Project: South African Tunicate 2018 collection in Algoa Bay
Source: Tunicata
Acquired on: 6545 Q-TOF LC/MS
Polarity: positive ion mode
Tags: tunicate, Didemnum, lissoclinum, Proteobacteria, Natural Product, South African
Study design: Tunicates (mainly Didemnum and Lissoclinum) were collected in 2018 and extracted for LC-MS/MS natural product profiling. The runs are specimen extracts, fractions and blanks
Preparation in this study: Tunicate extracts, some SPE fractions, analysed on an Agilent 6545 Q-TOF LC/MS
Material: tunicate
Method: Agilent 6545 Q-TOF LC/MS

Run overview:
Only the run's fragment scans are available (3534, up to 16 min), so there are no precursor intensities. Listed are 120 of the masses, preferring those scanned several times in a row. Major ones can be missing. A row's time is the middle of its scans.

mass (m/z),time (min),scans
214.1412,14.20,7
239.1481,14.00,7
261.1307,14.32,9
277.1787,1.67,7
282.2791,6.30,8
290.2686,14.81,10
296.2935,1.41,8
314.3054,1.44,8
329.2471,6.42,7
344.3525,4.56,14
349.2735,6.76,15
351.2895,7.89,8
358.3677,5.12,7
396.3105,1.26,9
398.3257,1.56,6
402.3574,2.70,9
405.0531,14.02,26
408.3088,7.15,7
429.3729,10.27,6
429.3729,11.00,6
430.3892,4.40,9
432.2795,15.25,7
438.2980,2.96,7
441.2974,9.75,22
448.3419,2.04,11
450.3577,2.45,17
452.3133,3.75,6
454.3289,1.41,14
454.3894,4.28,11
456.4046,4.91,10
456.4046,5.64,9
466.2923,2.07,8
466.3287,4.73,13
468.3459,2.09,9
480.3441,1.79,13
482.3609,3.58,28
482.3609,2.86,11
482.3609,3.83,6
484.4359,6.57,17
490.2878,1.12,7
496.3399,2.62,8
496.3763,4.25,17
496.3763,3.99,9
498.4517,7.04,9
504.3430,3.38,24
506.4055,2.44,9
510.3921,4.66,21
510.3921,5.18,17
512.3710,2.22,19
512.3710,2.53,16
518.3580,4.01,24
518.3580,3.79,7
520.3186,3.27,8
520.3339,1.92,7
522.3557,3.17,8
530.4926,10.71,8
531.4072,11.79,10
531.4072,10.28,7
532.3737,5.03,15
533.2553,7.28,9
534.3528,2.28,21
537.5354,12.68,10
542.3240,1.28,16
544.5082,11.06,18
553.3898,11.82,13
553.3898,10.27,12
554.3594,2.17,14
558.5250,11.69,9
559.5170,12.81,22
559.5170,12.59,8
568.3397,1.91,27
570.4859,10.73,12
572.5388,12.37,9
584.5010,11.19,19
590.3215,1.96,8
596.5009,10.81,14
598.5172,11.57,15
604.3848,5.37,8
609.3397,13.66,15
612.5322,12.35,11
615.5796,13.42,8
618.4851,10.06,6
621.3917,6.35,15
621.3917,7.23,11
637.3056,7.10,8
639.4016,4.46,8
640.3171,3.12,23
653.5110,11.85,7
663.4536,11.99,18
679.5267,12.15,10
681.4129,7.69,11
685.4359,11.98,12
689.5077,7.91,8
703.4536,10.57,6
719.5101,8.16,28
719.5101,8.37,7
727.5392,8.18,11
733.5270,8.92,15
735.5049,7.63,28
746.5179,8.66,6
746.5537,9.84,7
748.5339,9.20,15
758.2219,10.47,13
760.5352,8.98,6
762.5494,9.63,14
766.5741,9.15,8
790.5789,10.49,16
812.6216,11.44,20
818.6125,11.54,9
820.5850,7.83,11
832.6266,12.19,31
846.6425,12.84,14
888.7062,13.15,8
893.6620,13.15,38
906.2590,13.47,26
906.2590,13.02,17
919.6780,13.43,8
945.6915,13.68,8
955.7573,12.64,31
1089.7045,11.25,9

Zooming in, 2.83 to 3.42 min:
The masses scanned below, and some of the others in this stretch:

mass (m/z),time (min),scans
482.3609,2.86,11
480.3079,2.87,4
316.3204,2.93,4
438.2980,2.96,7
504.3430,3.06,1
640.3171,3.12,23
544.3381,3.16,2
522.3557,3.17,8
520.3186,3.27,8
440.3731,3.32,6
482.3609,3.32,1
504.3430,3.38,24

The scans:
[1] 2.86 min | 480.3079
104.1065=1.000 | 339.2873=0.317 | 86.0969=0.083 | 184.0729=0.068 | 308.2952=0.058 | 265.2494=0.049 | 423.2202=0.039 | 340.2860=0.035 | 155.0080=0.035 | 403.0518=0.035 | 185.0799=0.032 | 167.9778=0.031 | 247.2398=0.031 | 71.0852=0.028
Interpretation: The ion is C23H47NO7P+. (p = 1.00). Class: Glycerophospholipids.
Peak formulas, by exact mass: 339.2873 C21H39O3+; 308.2952 C20H38NO+; 184.0729 C5H15NO4P+; 104.1065 C5H14NO+; 86.0969 C5H12N+

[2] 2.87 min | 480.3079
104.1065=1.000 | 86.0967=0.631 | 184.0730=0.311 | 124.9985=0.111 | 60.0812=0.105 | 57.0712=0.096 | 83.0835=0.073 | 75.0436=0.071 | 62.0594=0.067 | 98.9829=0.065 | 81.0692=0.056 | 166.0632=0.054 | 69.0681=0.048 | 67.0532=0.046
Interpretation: Fragments are those of a lysophosphatidylcholine. Mass fits LPC 15:1, C23H46NO7P, as [M+H]+.
Peak formulas, by exact mass: 184.0730 C5H15NO4P+; 166.0632 C5H13NO3P+; 124.9985 C2H6O4P+; 104.1065 C5H14NO+; 98.9829 H4O4P+; 86.0967 C5H12N+; 81.0692 C6H9+; 75.0436 C3H7O2+; 67.0532 C5H7+; 62.0594 C2H8NO+; 60.0812 C3H10N+

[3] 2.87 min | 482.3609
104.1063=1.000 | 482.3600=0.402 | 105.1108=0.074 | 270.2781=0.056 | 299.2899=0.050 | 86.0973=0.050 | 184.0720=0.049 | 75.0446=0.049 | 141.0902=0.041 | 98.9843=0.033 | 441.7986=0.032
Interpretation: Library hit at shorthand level: LPC O-16:0 | C24H52NO6P | [M+H]+.
Peak formulas, by exact mass: 482.3600 C24H53NO6P+ (precursor); 184.0720 C5H15NO4P+; 104.1063 C5H14NO+; 75.0446 C3H7O2+

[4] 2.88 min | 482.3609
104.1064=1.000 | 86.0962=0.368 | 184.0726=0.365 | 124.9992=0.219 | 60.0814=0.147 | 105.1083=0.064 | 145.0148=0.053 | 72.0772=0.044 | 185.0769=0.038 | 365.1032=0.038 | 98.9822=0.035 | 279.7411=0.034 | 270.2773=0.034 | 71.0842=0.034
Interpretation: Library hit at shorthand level: LPC O-16:0 | C24H52NO6P | [M+H]+.
Peak formulas, by exact mass: 184.0726 C5H15NO4P+; 124.9992 C2H6O4P+; 104.1064 C5H14NO+; 86.0962 C5H12N+; 60.0814 C3H10N+

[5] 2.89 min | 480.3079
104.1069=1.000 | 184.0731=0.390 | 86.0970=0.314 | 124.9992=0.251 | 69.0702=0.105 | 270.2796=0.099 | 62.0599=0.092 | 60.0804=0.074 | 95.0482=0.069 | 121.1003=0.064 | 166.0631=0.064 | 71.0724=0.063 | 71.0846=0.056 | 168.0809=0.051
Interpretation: [M+H]+ of LPC 15:1, C23H46NO7P (rule-based lipid annotation).
Peak formulas, by exact mass: 270.2796 C17H36NO+; 184.0731 C5H15NO4P+; 168.0809 C12H10N+; 166.0631 C5H13NO3P+; 124.9992 C2H6O4P+; 121.1003 C9H13+; 104.1069 C5H14NO+; 95.0482 C6H7O+; 86.0970 C5H12N+; 71.0846 C5H11+; 69.0702 C5H9+; 62.0599 C2H8NO+; 60.0804 C3H10N+

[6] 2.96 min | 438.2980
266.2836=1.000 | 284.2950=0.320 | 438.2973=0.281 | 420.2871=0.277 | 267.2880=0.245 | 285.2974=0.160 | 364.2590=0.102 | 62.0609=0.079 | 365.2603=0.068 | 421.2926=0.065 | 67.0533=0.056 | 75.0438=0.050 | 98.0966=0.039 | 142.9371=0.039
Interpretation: C21H44NO6P, [M+H]+: LPE O-16:1 or an isomer (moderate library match). Class: ether lysophosphatidylethanolamine.
Peak formulas, by exact mass: 438.2973 C21H45NO6P+ (precursor); 420.2871 C21H43NO5P+ (H2O lost); 364.2590 C18H39NO4P+ (C3H6O2 lost); 284.2950 C18H38NO+; 266.2836 C18H36N+; 98.0966 C6H12N+

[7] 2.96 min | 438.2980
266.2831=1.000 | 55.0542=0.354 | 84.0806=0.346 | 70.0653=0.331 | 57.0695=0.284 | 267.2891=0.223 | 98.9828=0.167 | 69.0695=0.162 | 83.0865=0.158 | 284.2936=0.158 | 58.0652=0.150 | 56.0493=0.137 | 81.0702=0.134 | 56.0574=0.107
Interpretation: C21H45NO6P+; most likely C21H44NO6P as [M+H]+. No structure assigned. (p = 0.92). Class: Glycerophospholipids.
Peak formulas, by exact mass: 284.2936 C18H38NO+; 266.2831 C18H36N+; 84.0806 C5H10N+; 81.0702 C6H9+; 70.0653 C4H8N+; 69.0695 C5H9+; 58.0652 C3H8N+; 57.0695 C4H9+; 56.0493 C3H6N+; 55.0542 C4H7+
Possible structures for C21H44NO6P [M+H]+ (probability): CCCCCCCCCCCCCCC=CNCCOP(=O)(O)OCC(O)CO (in silico) 0.06; CCCCCCCCCCCCCCC=COCC(CO)OP(=O)(O)OCCN 0.05; other 0.89

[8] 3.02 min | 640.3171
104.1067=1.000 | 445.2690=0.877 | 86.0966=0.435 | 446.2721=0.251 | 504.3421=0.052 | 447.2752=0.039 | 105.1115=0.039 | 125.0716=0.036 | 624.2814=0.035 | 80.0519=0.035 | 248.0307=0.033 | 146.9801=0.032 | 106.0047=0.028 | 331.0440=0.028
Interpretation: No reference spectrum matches. Formula: undetermined. Small ions: 104.1067 C5H14NO+, 86.0966 C5H12N+. Commonly read as 104.1067 (choline), 86.0966 (leucine or isoleucine immonium), though other structures fit.

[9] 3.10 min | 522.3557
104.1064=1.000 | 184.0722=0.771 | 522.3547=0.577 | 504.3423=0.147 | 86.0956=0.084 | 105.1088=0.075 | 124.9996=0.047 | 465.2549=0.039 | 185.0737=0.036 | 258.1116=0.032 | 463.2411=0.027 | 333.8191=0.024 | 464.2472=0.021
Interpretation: Fragments are those of a lysophosphatidylcholine. Mass fits LPC 18:1, C26H52NO7P, as [M+H]+.
Peak formulas, by exact mass: 522.3547 C26H53NO7P+ (precursor); 504.3423 C26H51NO6P+ (H2O lost); 184.0722 C5H15NO4P+; 124.9996 C2H6O4P+; 104.1064 C5H14NO+; 86.0956 C5H12N+

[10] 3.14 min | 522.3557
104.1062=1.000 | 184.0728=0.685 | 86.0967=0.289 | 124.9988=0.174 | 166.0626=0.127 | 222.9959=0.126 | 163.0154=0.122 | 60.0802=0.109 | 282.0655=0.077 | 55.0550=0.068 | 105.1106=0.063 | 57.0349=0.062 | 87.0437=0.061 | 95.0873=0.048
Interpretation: LPC 18:1, C26H52NO7P, [M+H]+; lysophosphatidylcholine by its class-specific fragments. Double-bond position and branching are not determined.
Peak formulas, by exact mass: 184.0728 C5H15NO4P+; 166.0626 C5H13NO3P+; 163.0154 C5H8O4P+; 124.9988 C2H6O4P+; 104.1062 C5H14NO+; 87.0437 C4H7O2+; 86.0967 C5H12N+; 60.0802 C3H10N+; 55.0550 C4H7+

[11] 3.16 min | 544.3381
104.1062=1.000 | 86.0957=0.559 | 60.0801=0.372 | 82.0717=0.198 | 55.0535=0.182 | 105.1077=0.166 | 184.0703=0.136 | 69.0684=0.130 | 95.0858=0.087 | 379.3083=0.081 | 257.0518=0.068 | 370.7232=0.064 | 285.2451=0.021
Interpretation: Appears at about the same time as scan 9, and together they fit one molecule, C26H52NO7P, as [M+H]+ there and [M+Na]+ here. Lipid LPC 18:1 (C26H52NO7P, [M+Na]+); chains and positions are not fixed. This ion alone may not settle the call. (p = 0.91).
Peak formulas, by exact mass: 104.1062 C5H14NO+; 95.0858 C7H11+; 86.0957 C5H12N+; 60.0801 C3H10N+; 55.0535 C4H7+

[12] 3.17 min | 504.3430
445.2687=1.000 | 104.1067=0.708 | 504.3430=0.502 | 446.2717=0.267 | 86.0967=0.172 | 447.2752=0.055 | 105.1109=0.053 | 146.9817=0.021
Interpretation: The ion is C24H52NNaO6P+. (p = 1.00). Class: Glycerophospholipids.
Peak formulas, by exact mass: 504.3430 C24H52NNaO6P+ (precursor); 445.2687 C21H43NaO6P+ (C3H9N lost); 104.1067 C5H14NO+; 86.0967 C5H12N+

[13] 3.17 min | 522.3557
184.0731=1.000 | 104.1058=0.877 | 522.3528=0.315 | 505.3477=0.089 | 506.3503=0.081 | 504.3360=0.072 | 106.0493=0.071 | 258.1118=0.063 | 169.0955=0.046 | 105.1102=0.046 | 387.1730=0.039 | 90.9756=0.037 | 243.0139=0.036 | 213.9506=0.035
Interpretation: lysophosphatidylcholine; LPC 18:1; C26H52NO7P; [M+H]+.
Peak formulas, by exact mass: 522.3528 C26H53NO7P+ (precursor); 184.0731 C5H15NO4P+; 106.0493 C3H8NO3+; 104.1058 C5H14NO+

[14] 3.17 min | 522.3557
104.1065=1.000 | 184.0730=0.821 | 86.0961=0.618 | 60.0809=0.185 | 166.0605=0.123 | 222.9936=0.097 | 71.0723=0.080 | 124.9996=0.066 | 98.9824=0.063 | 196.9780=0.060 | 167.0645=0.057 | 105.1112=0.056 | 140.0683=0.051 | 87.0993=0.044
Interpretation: lysophosphatidylcholine; LPC 18:1; C26H52NO7P; [M+H]+.
Peak formulas, by exact mass: 184.0730 C5H15NO4P+; 124.9996 C2H6O4P+; 104.1065 C5H14NO+; 86.0961 C5H12N+; 60.0809 C3H10N+

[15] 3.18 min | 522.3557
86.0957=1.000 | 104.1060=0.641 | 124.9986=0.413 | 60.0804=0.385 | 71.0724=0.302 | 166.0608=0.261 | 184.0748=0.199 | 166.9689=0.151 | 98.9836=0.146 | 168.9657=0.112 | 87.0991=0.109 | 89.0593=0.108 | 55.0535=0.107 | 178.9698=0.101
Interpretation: Tentative: LPC 18:1 (C26H53NO7P, [M]+). Belongs to lysophosphatidylcholine.
Peak formulas, by exact mass: 184.0748 C12H10NO+; 124.9986 C2H6O4P+; 104.1060 C5H14NO+; 98.9836 H4O4P+; 86.0957 C5H12N+; 60.0804 C3H10N+; 55.0535 C4H7+

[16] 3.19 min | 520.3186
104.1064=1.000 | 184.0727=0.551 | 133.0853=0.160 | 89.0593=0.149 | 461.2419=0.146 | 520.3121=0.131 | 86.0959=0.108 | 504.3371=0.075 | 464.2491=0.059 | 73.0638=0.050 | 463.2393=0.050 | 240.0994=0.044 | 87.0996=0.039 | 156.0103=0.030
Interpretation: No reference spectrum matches. Formula: undetermined. Neutral losses: C3H9N to 461.2419. Small ions: 104.1064 C5H14NO+, 89.0593 C4H9O2+, 86.0959 C5H12N+. Commonly read as 104.1064 (choline), though other structures fit.

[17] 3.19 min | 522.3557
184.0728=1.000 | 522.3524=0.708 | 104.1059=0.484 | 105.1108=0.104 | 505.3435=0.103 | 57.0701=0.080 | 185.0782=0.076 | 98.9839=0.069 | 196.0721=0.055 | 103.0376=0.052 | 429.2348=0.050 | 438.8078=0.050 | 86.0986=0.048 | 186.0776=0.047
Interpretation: LPC 18:1, C26H52NO7P, [M+H]+; lysophosphatidylcholine by its class-specific fragments.
Peak formulas, by exact mass: 522.3524 C26H53NO7P+ (precursor); 196.0721 C6H15NO4P+; 184.0728 C5H15NO4P+; 104.1059 C5H14NO+; 98.9839 H4O4P+; 57.0701 C4H9+

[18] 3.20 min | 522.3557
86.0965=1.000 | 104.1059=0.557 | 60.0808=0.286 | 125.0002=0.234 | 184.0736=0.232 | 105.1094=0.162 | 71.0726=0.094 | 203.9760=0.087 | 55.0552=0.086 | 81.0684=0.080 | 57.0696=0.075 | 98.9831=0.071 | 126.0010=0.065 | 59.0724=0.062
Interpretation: The ion is C26H53NO7P+. (p = 1.00). Class: Glycerophospholipids.
Peak formulas, by exact mass: 184.0736 C5H15NO4P+; 125.0002 C2H6O4P+; 104.1059 C5H14NO+; 98.9831 H4O4P+; 86.0965 C5H12N+; 60.0808 C3H10N+; 57.0696 C4H9+

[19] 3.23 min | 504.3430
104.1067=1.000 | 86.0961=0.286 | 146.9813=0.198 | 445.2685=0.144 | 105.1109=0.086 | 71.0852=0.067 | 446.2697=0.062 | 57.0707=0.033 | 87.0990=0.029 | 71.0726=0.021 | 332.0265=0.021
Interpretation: The ion is C24H52NNaO6P+. (p = 1.00). Class: Glycerophospholipids.
Peak formulas, by exact mass: 445.2685 C21H43NaO6P+ (C3H9N lost); 146.9813 C2H5NaO4P+; 104.1067 C5H14NO+; 86.0961 C5H12N+; 71.0852 C5H11+

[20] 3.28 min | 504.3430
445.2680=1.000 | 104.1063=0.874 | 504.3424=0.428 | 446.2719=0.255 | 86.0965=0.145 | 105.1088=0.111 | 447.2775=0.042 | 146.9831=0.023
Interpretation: The ion is C24H52NNaO6P+. (p = 1.00).
Peak formulas, by exact mass: 504.3424 C24H52NNaO6P+ (precursor); 445.2680 C21H43NaO6P+ (C3H9N lost); 104.1063 C5H14NO+; 86.0965 C5H12N+

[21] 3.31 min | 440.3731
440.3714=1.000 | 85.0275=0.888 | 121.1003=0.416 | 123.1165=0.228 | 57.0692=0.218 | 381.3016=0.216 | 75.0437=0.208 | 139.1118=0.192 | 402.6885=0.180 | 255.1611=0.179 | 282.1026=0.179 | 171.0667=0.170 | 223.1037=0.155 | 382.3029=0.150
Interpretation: Best ion formula, uncertain: C26H50NO4+. (p = 0.81).
Peak formulas, by exact mass: 440.3714 C26H50NO4+ (precursor); 139.1118 C9H15O+; 123.1165 C9H15+; 121.1003 C9H13+; 85.0275 C4H5O2+; 75.0437 C3H7O2+; 57.0692 C4H9+

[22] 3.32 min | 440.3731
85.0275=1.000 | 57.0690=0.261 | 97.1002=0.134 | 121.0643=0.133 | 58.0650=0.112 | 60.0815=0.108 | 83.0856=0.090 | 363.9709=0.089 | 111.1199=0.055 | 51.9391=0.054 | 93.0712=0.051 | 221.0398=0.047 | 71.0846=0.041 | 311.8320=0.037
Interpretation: The ion is C26H50NO4+. (p = 1.00). Class: Fatty Acyls.
Peak formulas, by exact mass: 121.0643 C8H9O+; 97.1002 C7H13+; 85.0275 C4H5O2+; 83.0856 C6H11+; 71.0846 C5H11+; 60.0815 C3H10N+; 58.0650 C3H8N+; 57.0690 C4H9+

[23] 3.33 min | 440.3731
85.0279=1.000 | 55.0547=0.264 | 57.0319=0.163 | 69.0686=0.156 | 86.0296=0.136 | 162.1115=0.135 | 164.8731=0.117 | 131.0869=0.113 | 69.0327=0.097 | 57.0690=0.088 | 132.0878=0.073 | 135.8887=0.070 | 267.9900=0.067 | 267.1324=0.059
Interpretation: The ion is C26H50NO4+. (p = 0.91). Class: Fatty Acyls.
Peak formulas, by exact mass: 162.1115 C7H16NO3+; 85.0279 C4H5O2+; 69.0327 C4H5O+; 57.0690 C4H9+; 55.0547 C4H7+

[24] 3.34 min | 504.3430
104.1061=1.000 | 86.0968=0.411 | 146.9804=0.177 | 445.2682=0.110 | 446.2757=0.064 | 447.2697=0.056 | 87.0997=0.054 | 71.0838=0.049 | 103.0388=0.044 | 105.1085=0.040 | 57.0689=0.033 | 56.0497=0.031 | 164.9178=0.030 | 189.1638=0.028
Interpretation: The ion is C24H52NNaO6P+. (p = 1.00).
Peak formulas, by exact mass: 445.2682 C21H43NaO6P+ (C3H9N lost); 146.9804 C2H5NaO4P+; 104.1061 C5H14NO+; 103.0388 C4H7O3+; 86.0968 C5H12N+

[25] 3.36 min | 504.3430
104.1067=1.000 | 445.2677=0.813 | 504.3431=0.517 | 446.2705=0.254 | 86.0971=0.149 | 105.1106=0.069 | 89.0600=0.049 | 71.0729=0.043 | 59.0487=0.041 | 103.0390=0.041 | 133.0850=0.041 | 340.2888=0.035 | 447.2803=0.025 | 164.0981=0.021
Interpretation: The ion is C24H52NNaO6P+. (p = 1.00). Class: Glycerophospholipids.
Peak formulas, by exact mass: 504.3431 C24H52NNaO6P+ (precursor); 445.2677 C21H43NaO6P+ (C3H9N lost); 104.1067 C5H14NO+; 103.0390 C4H7O3+; 86.0971 C5H12N+; 59.0487 C3H7O+

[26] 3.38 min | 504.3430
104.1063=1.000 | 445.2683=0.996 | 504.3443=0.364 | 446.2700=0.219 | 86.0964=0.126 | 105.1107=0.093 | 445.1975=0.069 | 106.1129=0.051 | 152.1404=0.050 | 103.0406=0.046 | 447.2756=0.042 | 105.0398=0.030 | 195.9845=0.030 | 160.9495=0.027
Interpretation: A weak lead: LPC O-16:0, C24H52NO6P, [M+Na]+. (p = 0.62).
Peak formulas, by exact mass: 504.3443 C24H52NNaO6P+ (precursor); 445.2683 C21H43NaO6P+ (C3H9N lost); 152.1404 C8H19NNa+; 104.1063 C5H14NO+; 86.0964 C5H12N+

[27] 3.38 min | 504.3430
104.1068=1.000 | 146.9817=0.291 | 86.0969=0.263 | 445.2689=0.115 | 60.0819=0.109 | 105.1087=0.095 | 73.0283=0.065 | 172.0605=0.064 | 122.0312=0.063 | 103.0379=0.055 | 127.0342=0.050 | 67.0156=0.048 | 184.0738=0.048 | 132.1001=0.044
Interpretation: A weak lead: LPC O-16:0, C24H52NO6P, [M+Na]+. (p = 0.55).
Peak formulas, by exact mass: 445.2689 C21H43NaO6P+ (C3H9N lost); 184.0738 C5H15NO4P+; 146.9817 C2H5NaO4P+; 104.1068 C5H14NO+; 103.0379 C4H7O3+; 86.0969 C5H12N+; 73.0283 C3H5O2+; 67.0156 C2H4NaO+

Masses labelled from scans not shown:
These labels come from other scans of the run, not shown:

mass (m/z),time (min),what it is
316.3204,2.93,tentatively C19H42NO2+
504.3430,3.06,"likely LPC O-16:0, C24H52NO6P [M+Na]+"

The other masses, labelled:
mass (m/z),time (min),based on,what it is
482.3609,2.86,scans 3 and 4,"putatively LPC O-16:0, C24H52NO6P [M+H]+"
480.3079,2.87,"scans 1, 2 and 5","LPC 15:1, C23H46NO7P [M+H]+"
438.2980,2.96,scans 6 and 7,"tentatively LPE O-16:1 or an isomer, C21H44NO6P [M+H]+"
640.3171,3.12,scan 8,unknown
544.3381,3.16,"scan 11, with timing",probably [M+Na]+ of the molecule that gives 522.3557 (LPC 18:1)
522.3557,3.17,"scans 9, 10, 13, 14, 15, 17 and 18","LPC 18:1, C26H52NO7P [M+H]+"
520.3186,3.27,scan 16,unknown
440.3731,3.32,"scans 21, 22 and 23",tentatively C26H50NO4+
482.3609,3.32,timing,probably [M+H]+ of the molecule that gives 504.3430 (tentatively LPC O-16:0)
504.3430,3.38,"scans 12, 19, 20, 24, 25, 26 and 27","tentatively LPC O-16:0, C24H52NO6P [M+Na]+"

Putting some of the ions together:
- At 3.17 min, 2 masses probably come from one molecule, LPC 18:1 (C26H52NO7P): 522.3557 [M+H]+ and 544.3381 [M+Na]+.
- At 3.38 min, 2 masses probably come from one molecule, tentatively LPC O-16:0 (C24H52NO6P): 504.3430 [M+Na]+ and 482.3609 [M+H]+.